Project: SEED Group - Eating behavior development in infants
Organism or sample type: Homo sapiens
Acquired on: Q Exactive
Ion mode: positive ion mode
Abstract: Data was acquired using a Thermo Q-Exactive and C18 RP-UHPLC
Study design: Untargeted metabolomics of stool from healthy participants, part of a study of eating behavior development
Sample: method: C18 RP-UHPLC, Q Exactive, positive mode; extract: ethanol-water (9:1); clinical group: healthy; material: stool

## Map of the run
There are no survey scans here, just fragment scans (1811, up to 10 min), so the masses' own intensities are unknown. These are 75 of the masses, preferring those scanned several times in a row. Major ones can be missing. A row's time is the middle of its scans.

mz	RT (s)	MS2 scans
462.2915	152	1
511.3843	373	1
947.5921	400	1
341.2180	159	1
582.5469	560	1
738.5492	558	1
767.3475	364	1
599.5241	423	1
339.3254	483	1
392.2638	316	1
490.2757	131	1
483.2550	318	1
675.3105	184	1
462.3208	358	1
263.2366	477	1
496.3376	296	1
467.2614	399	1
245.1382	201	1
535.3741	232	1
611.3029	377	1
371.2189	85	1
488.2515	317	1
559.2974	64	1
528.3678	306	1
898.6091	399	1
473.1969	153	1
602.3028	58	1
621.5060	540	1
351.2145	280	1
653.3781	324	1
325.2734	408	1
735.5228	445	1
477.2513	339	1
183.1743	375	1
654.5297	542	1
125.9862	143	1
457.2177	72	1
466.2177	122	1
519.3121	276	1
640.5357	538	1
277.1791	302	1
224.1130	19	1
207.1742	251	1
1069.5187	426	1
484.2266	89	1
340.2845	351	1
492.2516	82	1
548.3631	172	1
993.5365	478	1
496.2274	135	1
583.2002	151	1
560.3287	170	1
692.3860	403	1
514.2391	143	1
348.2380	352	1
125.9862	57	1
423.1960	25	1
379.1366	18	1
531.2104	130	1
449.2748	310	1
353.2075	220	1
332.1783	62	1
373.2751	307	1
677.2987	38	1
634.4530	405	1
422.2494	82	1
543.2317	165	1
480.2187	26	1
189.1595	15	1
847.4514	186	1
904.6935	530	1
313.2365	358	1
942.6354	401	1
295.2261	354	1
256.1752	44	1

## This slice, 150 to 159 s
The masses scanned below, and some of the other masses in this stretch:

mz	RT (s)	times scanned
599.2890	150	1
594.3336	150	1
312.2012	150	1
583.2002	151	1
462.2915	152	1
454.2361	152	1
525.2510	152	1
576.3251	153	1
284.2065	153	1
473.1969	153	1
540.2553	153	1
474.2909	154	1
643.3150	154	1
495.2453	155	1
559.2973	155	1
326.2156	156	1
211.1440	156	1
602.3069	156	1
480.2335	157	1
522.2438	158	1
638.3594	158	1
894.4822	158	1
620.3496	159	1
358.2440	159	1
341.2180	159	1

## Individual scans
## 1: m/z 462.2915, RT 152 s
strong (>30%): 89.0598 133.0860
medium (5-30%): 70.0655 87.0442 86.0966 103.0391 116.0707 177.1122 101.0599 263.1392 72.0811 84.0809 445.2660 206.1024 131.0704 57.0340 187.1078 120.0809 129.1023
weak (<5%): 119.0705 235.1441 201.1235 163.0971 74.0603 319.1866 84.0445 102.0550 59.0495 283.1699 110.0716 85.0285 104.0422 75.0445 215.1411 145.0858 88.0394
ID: The ion is C19H44NO11+.
Peak assignments:
- 445.2660: C19H41O11+ (loss of NH3)
- 206.1024: C8H16NO5+
- 177.1122: C8H17O4+
- 163.0971: C7H15O4+
- 133.0860: C6H13O3+
- 131.0704: C6H11O3+
- 119.0705: C5H11O3+
- 103.0391: C4H7O3+
- 101.0599: C5H9O2+
- 89.0598: C4H9O2+
- 87.0442: C4H7O2+
- 57.0340: C3H5O+

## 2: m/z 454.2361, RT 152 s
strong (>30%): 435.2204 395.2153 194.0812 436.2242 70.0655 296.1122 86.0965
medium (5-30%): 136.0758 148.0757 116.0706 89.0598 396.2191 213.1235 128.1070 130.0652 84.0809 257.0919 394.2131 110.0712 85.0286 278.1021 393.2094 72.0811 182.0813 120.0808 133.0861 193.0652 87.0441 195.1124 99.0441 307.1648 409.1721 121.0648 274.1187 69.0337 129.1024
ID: Small ions: 136.0758 C8H10NO+, 133.0861 C6H13O3+, 130.0652 C9H8N+, 129.1024 C6H13N2O+, 128.1070 C7H14NO+, 121.0648 C8H9O+, 120.0808 C8H10N+, 116.0706 C5H10NO2+, 110.0712 C5H8N3+, 99.0441 C5H7O2+, 89.0598 C4H9O2+, 87.0441 C4H7O2+, 86.0965 C5H12N+, 85.0286 C4H5O2+, 84.0809 C5H10N+, 72.0811 C4H10N+, 70.0655 C4H8N+, 69.0337 C4H5O+.

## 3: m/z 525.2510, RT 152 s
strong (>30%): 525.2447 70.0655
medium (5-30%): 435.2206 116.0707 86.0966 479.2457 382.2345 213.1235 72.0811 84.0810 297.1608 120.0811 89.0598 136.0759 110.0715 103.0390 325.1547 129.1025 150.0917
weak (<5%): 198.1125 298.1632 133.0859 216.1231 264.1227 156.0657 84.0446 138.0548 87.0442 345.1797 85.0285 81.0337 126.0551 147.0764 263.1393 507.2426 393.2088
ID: Mass differences fit CH2O2 to 479.2457. Small ions: 156.0657 C7H10NO3+, 150.0917 C9H12NO+, 147.0764 C5H11N2O3+, 138.0548 C7H8NO2+, 136.0759 C8H10NO+, 133.0859 C6H13O3+, 129.1025 C6H13N2O+, 126.0551 C6H8NO2+, 120.0811 C8H10N+, 116.0707 C5H10NO2+, 110.0715 C5H8N3+, 103.0390 C4H7O3+, 89.0598 C4H9O2+, 87.0442 C4H7O2+, 86.0966 C5H12N+, 85.0285 C4H5O2+, 84.0810 C5H10N+, 84.0446 C4H6NO+, 81.0337 C5H5O+, 72.0811 C4H10N+, 70.0655 C4H8N+.

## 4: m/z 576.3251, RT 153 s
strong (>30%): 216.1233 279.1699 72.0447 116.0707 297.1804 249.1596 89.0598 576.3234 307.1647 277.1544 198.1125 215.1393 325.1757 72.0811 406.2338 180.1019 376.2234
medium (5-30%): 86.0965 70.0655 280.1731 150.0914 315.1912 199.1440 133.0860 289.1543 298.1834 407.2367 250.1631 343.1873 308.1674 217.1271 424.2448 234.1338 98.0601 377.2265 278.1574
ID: Formula candidates: C30H46N3O8+ 0.13. Small ions: 150.0914 C9H12NO+, 133.0860 C6H13O3+, 116.0707 C5H10NO2+, 98.0601 C5H8NO+, 89.0598 C4H9O2+, 86.0965 C5H12N+, 72.0811 C4H10N+, 72.0447 C3H6NO+, 70.0655 C4H8N+.

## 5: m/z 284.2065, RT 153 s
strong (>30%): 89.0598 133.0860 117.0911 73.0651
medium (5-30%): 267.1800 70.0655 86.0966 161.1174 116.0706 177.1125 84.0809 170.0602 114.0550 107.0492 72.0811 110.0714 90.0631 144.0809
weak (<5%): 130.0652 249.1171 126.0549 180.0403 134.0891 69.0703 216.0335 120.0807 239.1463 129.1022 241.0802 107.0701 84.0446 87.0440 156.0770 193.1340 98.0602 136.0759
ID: The ion is C12H30NO6+.
Peak assignments:
- 267.1800: C12H27O6+ (loss of NH3)
- 133.0860: C6H13O3+
- 117.0911: C6H13O2+
- 107.0492: C7H7O+
- 89.0598: C4H9O2+
- 73.0651: C4H9O+

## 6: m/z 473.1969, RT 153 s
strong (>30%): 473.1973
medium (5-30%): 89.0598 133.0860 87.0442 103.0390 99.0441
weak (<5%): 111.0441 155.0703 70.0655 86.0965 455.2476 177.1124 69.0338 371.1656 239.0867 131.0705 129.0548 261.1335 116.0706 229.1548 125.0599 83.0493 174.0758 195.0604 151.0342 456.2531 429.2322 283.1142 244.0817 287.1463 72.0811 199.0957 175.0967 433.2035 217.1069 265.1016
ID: Formula candidates: C17H33N2O13+ 0.70. Assuming C17H33N2O13+: fragments: 371.1656 C13H27N2O10+, 287.1463 C9H23N2O8+, 283.1142 C9H19N2O8+, 261.1335 C12H21O6+, 244.0817 C10H14NO6+, 239.0867 C7H15N2O7+, 229.1548 C11H21N2O3+, 217.1069 C10H17O5+, 199.0957 C10H15O4+, 195.0604 C5H11N2O6+, 177.1124 C8H17O4+, 175.0967 C8H15O4+, 174.0758 C7H12NO4+, 155.0703 C8H11O3+, 151.0342 C3H7N2O5+, 133.0860 C6H13O3+, 131.0705 C6H11O3+, 129.0548 C6H9O3+, 125.0599 C7H9O2+, 116.0706 C5H10NO2+, 111.0441 C6H7O2+, 103.0390 C4H7O3+, 99.0441 C5H7O2+, 89.0598 C4H9O2+, 87.0442 C4H7O2+, 86.0965 C5H12N+, 83.0493 C5H7O+, 72.0811 C4H10N+, 70.0655 C4H8N+, 69.0338 C4H5O+.

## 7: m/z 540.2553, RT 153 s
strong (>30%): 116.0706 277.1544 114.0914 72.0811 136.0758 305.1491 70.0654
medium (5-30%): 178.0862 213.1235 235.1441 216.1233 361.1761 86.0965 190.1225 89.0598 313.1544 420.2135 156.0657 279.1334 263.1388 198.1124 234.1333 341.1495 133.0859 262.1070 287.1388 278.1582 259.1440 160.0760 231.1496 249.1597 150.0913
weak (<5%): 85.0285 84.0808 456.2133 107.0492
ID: Ion C25H38N3O10+, likely [M+H]+ of C25H37N3O10; structure open.
Peak assignments:
- 456.2133: C24H30N3O6+
- 420.2135: C21H30N3O6+
- 361.1761: C19H25N2O5+
- 313.1544: C18H21N2O3+
- 305.1491: C16H21N2O4+
- 287.1388: C16H19N2O3+
- 279.1334: C14H19N2O4+
- 277.1544: C15H21N2O3+
- 263.1388: C14H19N2O3+
- 262.1070: C14H16NO4+
- 259.1440: C15H19N2O2+
- 249.1597: C14H21N2O2+
- 235.1441: C13H19N2O2+
- 234.1333: C10H20NO5+
- 231.1496: C14H19N2O+
- 216.1233: C10H18NO4+
- 213.1235: C10H17N2O3+
- 198.1124: C10H16NO3+
- 190.1225: C12H16NO+
- 178.0862: C10H12NO2+
- 160.0760: C10H10NO+
- 156.0657: C7H10NO3+
- 150.0913: C9H12NO+
- 136.0758: C8H10NO+
- 133.0859: C6H13O3+
- 116.0706: C5H10NO2+
- 114.0914: C6H12NO+
- 89.0598: C4H9O2+
- 86.0965: C5H12N+
- 85.0285: C4H5O2+
- 84.0808: C5H10N+
- 72.0811: C4H10N+
- 70.0654: C4H8N+

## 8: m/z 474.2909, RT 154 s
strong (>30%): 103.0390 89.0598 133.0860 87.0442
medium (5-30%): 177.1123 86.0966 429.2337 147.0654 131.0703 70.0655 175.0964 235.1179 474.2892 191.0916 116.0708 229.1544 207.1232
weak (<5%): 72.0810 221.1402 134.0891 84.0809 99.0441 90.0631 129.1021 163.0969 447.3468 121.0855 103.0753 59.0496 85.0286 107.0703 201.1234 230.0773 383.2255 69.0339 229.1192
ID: Ion C20H44NO11+, likely [M+NH4]+ of C20H40O11; structure open.
Peak assignments:
- 474.2892: precursor
- 429.2337: C18H37O11+ (loss of C2H7N)
- 235.1179: C10H19O6+
- 207.1232: C9H19O5+
- 191.0916: C8H15O5+
- 177.1123: C8H17O4+
- 175.0964: C8H15O4+
- 147.0654: C6H11O4+
- 133.0860: C6H13O3+
- 131.0703: C6H11O3+
- 103.0390: C4H7O3+
- 89.0598: C4H9O2+
- 87.0442: C4H7O2+
Ranked candidates for C20H40O11 [M+NH4]+:
- CCOC(=O)COCCOCCOCCOCCOCCOCCOCCOCCO (in silico), p=11%
- COC(=O)CCOCCOCCOCCOCCOCCOCCOCCOCCO, p=4%
- other, p=85%

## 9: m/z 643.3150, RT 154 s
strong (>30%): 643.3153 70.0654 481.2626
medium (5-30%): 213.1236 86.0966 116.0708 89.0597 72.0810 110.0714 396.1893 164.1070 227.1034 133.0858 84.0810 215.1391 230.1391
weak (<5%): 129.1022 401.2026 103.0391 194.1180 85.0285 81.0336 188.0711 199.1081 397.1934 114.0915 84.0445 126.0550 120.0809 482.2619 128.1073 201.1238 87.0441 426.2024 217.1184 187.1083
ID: Mass differences fit C6H10O5 to 481.2626. Small ions: 164.1070 C10H14NO+, 133.0858 C6H13O3+, 129.1022 C6H13N2O+, 128.1073 C7H14NO+, 126.0550 C6H8NO2+, 120.0809 C8H10N+, 116.0708 C5H10NO2+, 114.0915 C6H12NO+, 110.0714 C5H8N3+, 103.0391 C4H7O3+, 89.0597 C4H9O2+, 87.0441 C4H7O2+, 86.0966 C5H12N+, 85.0285 C4H5O2+, 84.0810 C5H10N+, 84.0445 C4H6NO+, 81.0336 C5H5O+, 72.0810 C4H10N+, 70.0654 C4H8N+.

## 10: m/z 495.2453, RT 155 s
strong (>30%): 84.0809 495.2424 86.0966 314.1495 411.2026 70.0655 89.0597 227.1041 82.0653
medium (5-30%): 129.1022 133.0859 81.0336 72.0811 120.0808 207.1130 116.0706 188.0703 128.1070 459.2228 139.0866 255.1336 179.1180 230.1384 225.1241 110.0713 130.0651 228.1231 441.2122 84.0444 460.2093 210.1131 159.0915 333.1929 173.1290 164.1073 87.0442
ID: Ion C23H35N4O8+, likely [M+H]+ of C23H34N4O8; structure open. Likely class: Carboxylic acids and derivatives.
Peak assignments:
- 495.2424: precursor
- 460.2093: C23H30N3O7+ (loss of H2O + NH3)
- 459.2228: C23H31N4O6+ (loss of 2 H2O)
- 441.2122: C23H29N4O5+ (loss of 3 H2O)
- 333.1929: C17H25N4O3+
- 314.1495: C17H20N3O3+
- 255.1336: C12H19N2O4+
- 230.1384: C11H20NO4+
- 228.1231: C11H18NO4+
- 225.1241: C11H17N2O3+
- 210.1131: C11H16NO3+
- 207.1130: C11H15N2O2+
- 188.0703: C11H10NO2+
- 179.1180: C10H15N2O+
- 173.1290: C8H17N2O2+
- 164.1073: C10H14NO+
- 159.0915: C10H11N2+
- 139.0866: C7H11N2O+
- 133.0859: C6H13O3+
- 130.0651: C9H8N+
- 129.1022: C6H13N2O+
- 128.1070: C7H14NO+
- 120.0808: C8H10N+
- 116.0706: C5H10NO2+
- 110.0713: C5H8N3+
- 89.0597: C4H9O2+
- 87.0442: C4H7O2+
- 86.0966: C5H12N+
- 84.0809: C5H10N+
- 84.0444: C4H6NO+
- 82.0653: C5H8N+
- 81.0336: C5H5O+
- 72.0811: C4H10N+
- 70.0655: C4H8N+

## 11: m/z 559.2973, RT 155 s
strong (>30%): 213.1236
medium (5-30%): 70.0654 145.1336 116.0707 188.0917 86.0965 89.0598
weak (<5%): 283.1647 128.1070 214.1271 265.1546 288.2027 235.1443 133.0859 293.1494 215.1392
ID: Small ions: 145.1336 C7H17N2O+, 116.0707 C5H10NO2+, 89.0598 C4H9O2+, 86.0965 C5H12N+, 70.0654 C4H8N+.

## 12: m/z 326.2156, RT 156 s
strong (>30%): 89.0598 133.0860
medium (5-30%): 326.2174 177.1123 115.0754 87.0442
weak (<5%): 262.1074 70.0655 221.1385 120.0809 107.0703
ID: Ion C14H32NO7+, likely [M+NH4]+ of C14H28O7; structure open.
Peak assignments:
- 326.2174: precursor
- 177.1123: C8H17O4+
- 133.0860: C6H13O3+
- 115.0754: C6H11O2+
- 89.0598: C4H9O2+
- 87.0442: C4H7O2+
Ranked candidates:
- 21-Crown-7, C1COCCOCCOCCOCCOCCOCCO1 as [M+NH4]+, p=45%
- C=COCCOCCOCCOCCOCCOCCO as [M+NH4]+, p=12%
- 2-methyl-1,3,6,9,12,15,18-heptaoxacycloicosane, CC1OCCOCCOCCOCCOCCOCCO1 as [M+NH4]+, p=7%
- NCCOCCOCCOCCOCCOCCOCCO as [M+H]+, p=3%
- other, p=33%

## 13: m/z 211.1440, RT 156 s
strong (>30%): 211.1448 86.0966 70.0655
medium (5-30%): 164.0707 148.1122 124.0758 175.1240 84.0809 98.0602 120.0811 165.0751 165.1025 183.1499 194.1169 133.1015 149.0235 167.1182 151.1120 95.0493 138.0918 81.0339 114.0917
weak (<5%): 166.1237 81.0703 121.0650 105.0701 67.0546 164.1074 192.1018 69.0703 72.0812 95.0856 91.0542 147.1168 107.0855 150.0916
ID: Ion C11H19N2O2+, likely [M+H]+ of C11H18N2O2; structure open.
Peak assignments:
- 211.1448: precursor
- 194.1169: C11H16NO2+ (loss of NH3)
- 183.1499: C10H19N2O+ (loss of CO)
- 175.1240: C11H15N2+ (loss of 2 H2O)
- 167.1182: C9H15N2O+ (loss of C2H4O)
- 165.1025: C9H13N2O+ (loss of C2H6O)
- 164.1074: C10H14NO+ (loss of CH5NO)
- 151.1120: C10H15O+ (loss of CH4N2O)
- 148.1122: C10H14N+ (loss of CH5NO2)
- 138.0918: C8H12NO+ (loss of C3H7NO)
- 133.1015: C10H13+ (loss of CH6N2O2)
- 124.0758: C7H10NO+ (loss of C4H9NO)
- 121.0650: C8H9O+ (loss of C3H10N2O)
- 120.0811: C8H10N+ (loss of C3H9NO2)
- 114.0917: C6H12NO+ (loss of C5H7NO)
- 107.0855: C8H11+
- 105.0701: C8H9+
- 98.0602: C5H8NO+
- 95.0856: C7H11+
- 95.0493: C6H7O+
- 91.0542: C7H7+
- 86.0966: C5H12N+
- 84.0809: C5H10N+
- 81.0703: C6H9+
- 81.0339: C5H5O+
- 72.0812: C4H10N+
- 70.0655: C4H8N+
- 69.0703: C5H9+
- 67.0546: C5H7+
Ranked candidates for C11H18N2O2 [M+H]+:
- Cyclo(proline-leucine), CC(C)CC1NC(=O)C2CCCN2C1=O, p=48%
- other, p=52%

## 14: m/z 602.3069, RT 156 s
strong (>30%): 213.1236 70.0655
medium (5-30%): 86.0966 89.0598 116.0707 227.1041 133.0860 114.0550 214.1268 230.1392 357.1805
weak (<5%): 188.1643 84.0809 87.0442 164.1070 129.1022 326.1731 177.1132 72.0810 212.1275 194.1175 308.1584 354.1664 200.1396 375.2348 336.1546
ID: Small ions: 133.0860 C6H13O3+, 116.0707 C5H10NO2+, 114.0550 C5H8NO2+, 89.0598 C4H9O2+, 86.0966 C5H12N+, 70.0655 C4H8N+.

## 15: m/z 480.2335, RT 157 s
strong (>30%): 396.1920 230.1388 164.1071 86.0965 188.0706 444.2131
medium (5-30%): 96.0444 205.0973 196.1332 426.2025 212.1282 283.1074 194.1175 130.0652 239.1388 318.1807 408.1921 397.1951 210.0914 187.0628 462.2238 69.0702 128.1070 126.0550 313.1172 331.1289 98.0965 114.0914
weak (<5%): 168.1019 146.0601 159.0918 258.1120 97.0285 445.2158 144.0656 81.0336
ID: Ion C23H34N3O8+, likely [M+H]+ of C23H33N3O8; structure open. Likely class: Carboxylic acids and derivatives.
Peak assignments:
- 462.2238: C23H32N3O7+ (loss of H2O)
- 444.2131: C23H30N3O6+ (loss of 2 H2O)
- 426.2025: C23H28N3O5+ (loss of 3 H2O)
- 408.1921: C23H26N3O4+
- 396.1920: C22H26N3O4+
- 331.1289: C17H19N2O5+
- 318.1807: C17H24N3O3+
- 239.1388: C12H19N2O3+
- 230.1388: C11H20NO4+
- 212.1282: C11H18NO3+
- 210.0914: C14H12NO+
- 205.0973: C11H13N2O2+
- 196.1332: C11H18NO2+
- 194.1175: C11H16NO2+
- 188.0706: C11H10NO2+
- 168.1019: C9H14NO2+
- 164.1071: C10H14NO+
- 159.0918: C10H11N2+
- 146.0601: C9H8NO+
- 130.0652: C9H8N+
- 128.1070: C7H14NO+
- 126.0550: C6H8NO2+
- 114.0914: C6H12NO+
- 98.0965: C6H12N+
- 96.0444: C5H6NO+
- 86.0965: C5H12N+
- 69.0702: C5H9+
Ranked candidates for C23H33N3O8 [M+H]+:
- CC(C)CC(NCC(=O)C(O)C(O)C(O)CO)C(=O)NC(Cc1c[nH]c2ccccc12)C(=O)O (in silico), p=15%
- CCC(C)C(NCC(=O)C(O)C(O)C(O)CO)C(=O)NC(Cc1c[nH]c2ccccc12)C(=O)O (in silico), p=4%
- other, p=81%

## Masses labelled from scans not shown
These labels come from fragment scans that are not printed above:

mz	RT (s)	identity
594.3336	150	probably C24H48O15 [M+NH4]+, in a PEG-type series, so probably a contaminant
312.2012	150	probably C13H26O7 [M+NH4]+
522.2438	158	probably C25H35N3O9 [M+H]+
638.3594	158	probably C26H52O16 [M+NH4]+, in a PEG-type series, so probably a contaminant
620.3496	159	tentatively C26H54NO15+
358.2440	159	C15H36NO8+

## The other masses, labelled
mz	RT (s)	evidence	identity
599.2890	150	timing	probably [M+Na]+ of the molecule that gives 594.3336 (C24H48O15), in a PEG-type series, so probably a contaminant
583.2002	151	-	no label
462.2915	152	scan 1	C19H44NO11+
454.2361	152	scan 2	no label
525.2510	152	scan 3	no label
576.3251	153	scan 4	no label
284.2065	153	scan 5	C12H30NO6+
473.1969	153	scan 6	no label
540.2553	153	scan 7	probably C25H37N3O10 [M+H]+
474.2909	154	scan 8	probably C20H40O11 [M+NH4]+
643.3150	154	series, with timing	probably [M+Na]+ of the molecule that gives 638.3594 (C26H52O16), in a PEG-type series, so probably a contaminant
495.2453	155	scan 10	probably C23H34N4O8 [M+H]+
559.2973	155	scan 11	no label
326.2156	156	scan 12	probably C14H28O7 [M+NH4]+
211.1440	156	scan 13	probably C11H18N2O2 [M+H]+
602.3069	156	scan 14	no label
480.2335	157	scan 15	probably C23H33N3O8 [M+H]+
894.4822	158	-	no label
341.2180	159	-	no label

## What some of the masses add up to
- At 150 s, 2 masses probably come from one molecule, C24H48O15, in a PEG-type series, so probably a contaminant: 594.3336 [M+NH4]+ and 599.2890 [M+Na]+.
- At 158 s, 2 masses probably come from one molecule, C26H52O16, in a PEG-type series, so probably a contaminant: 638.3594 [M+NH4]+ and 643.3150 [M+Na]+.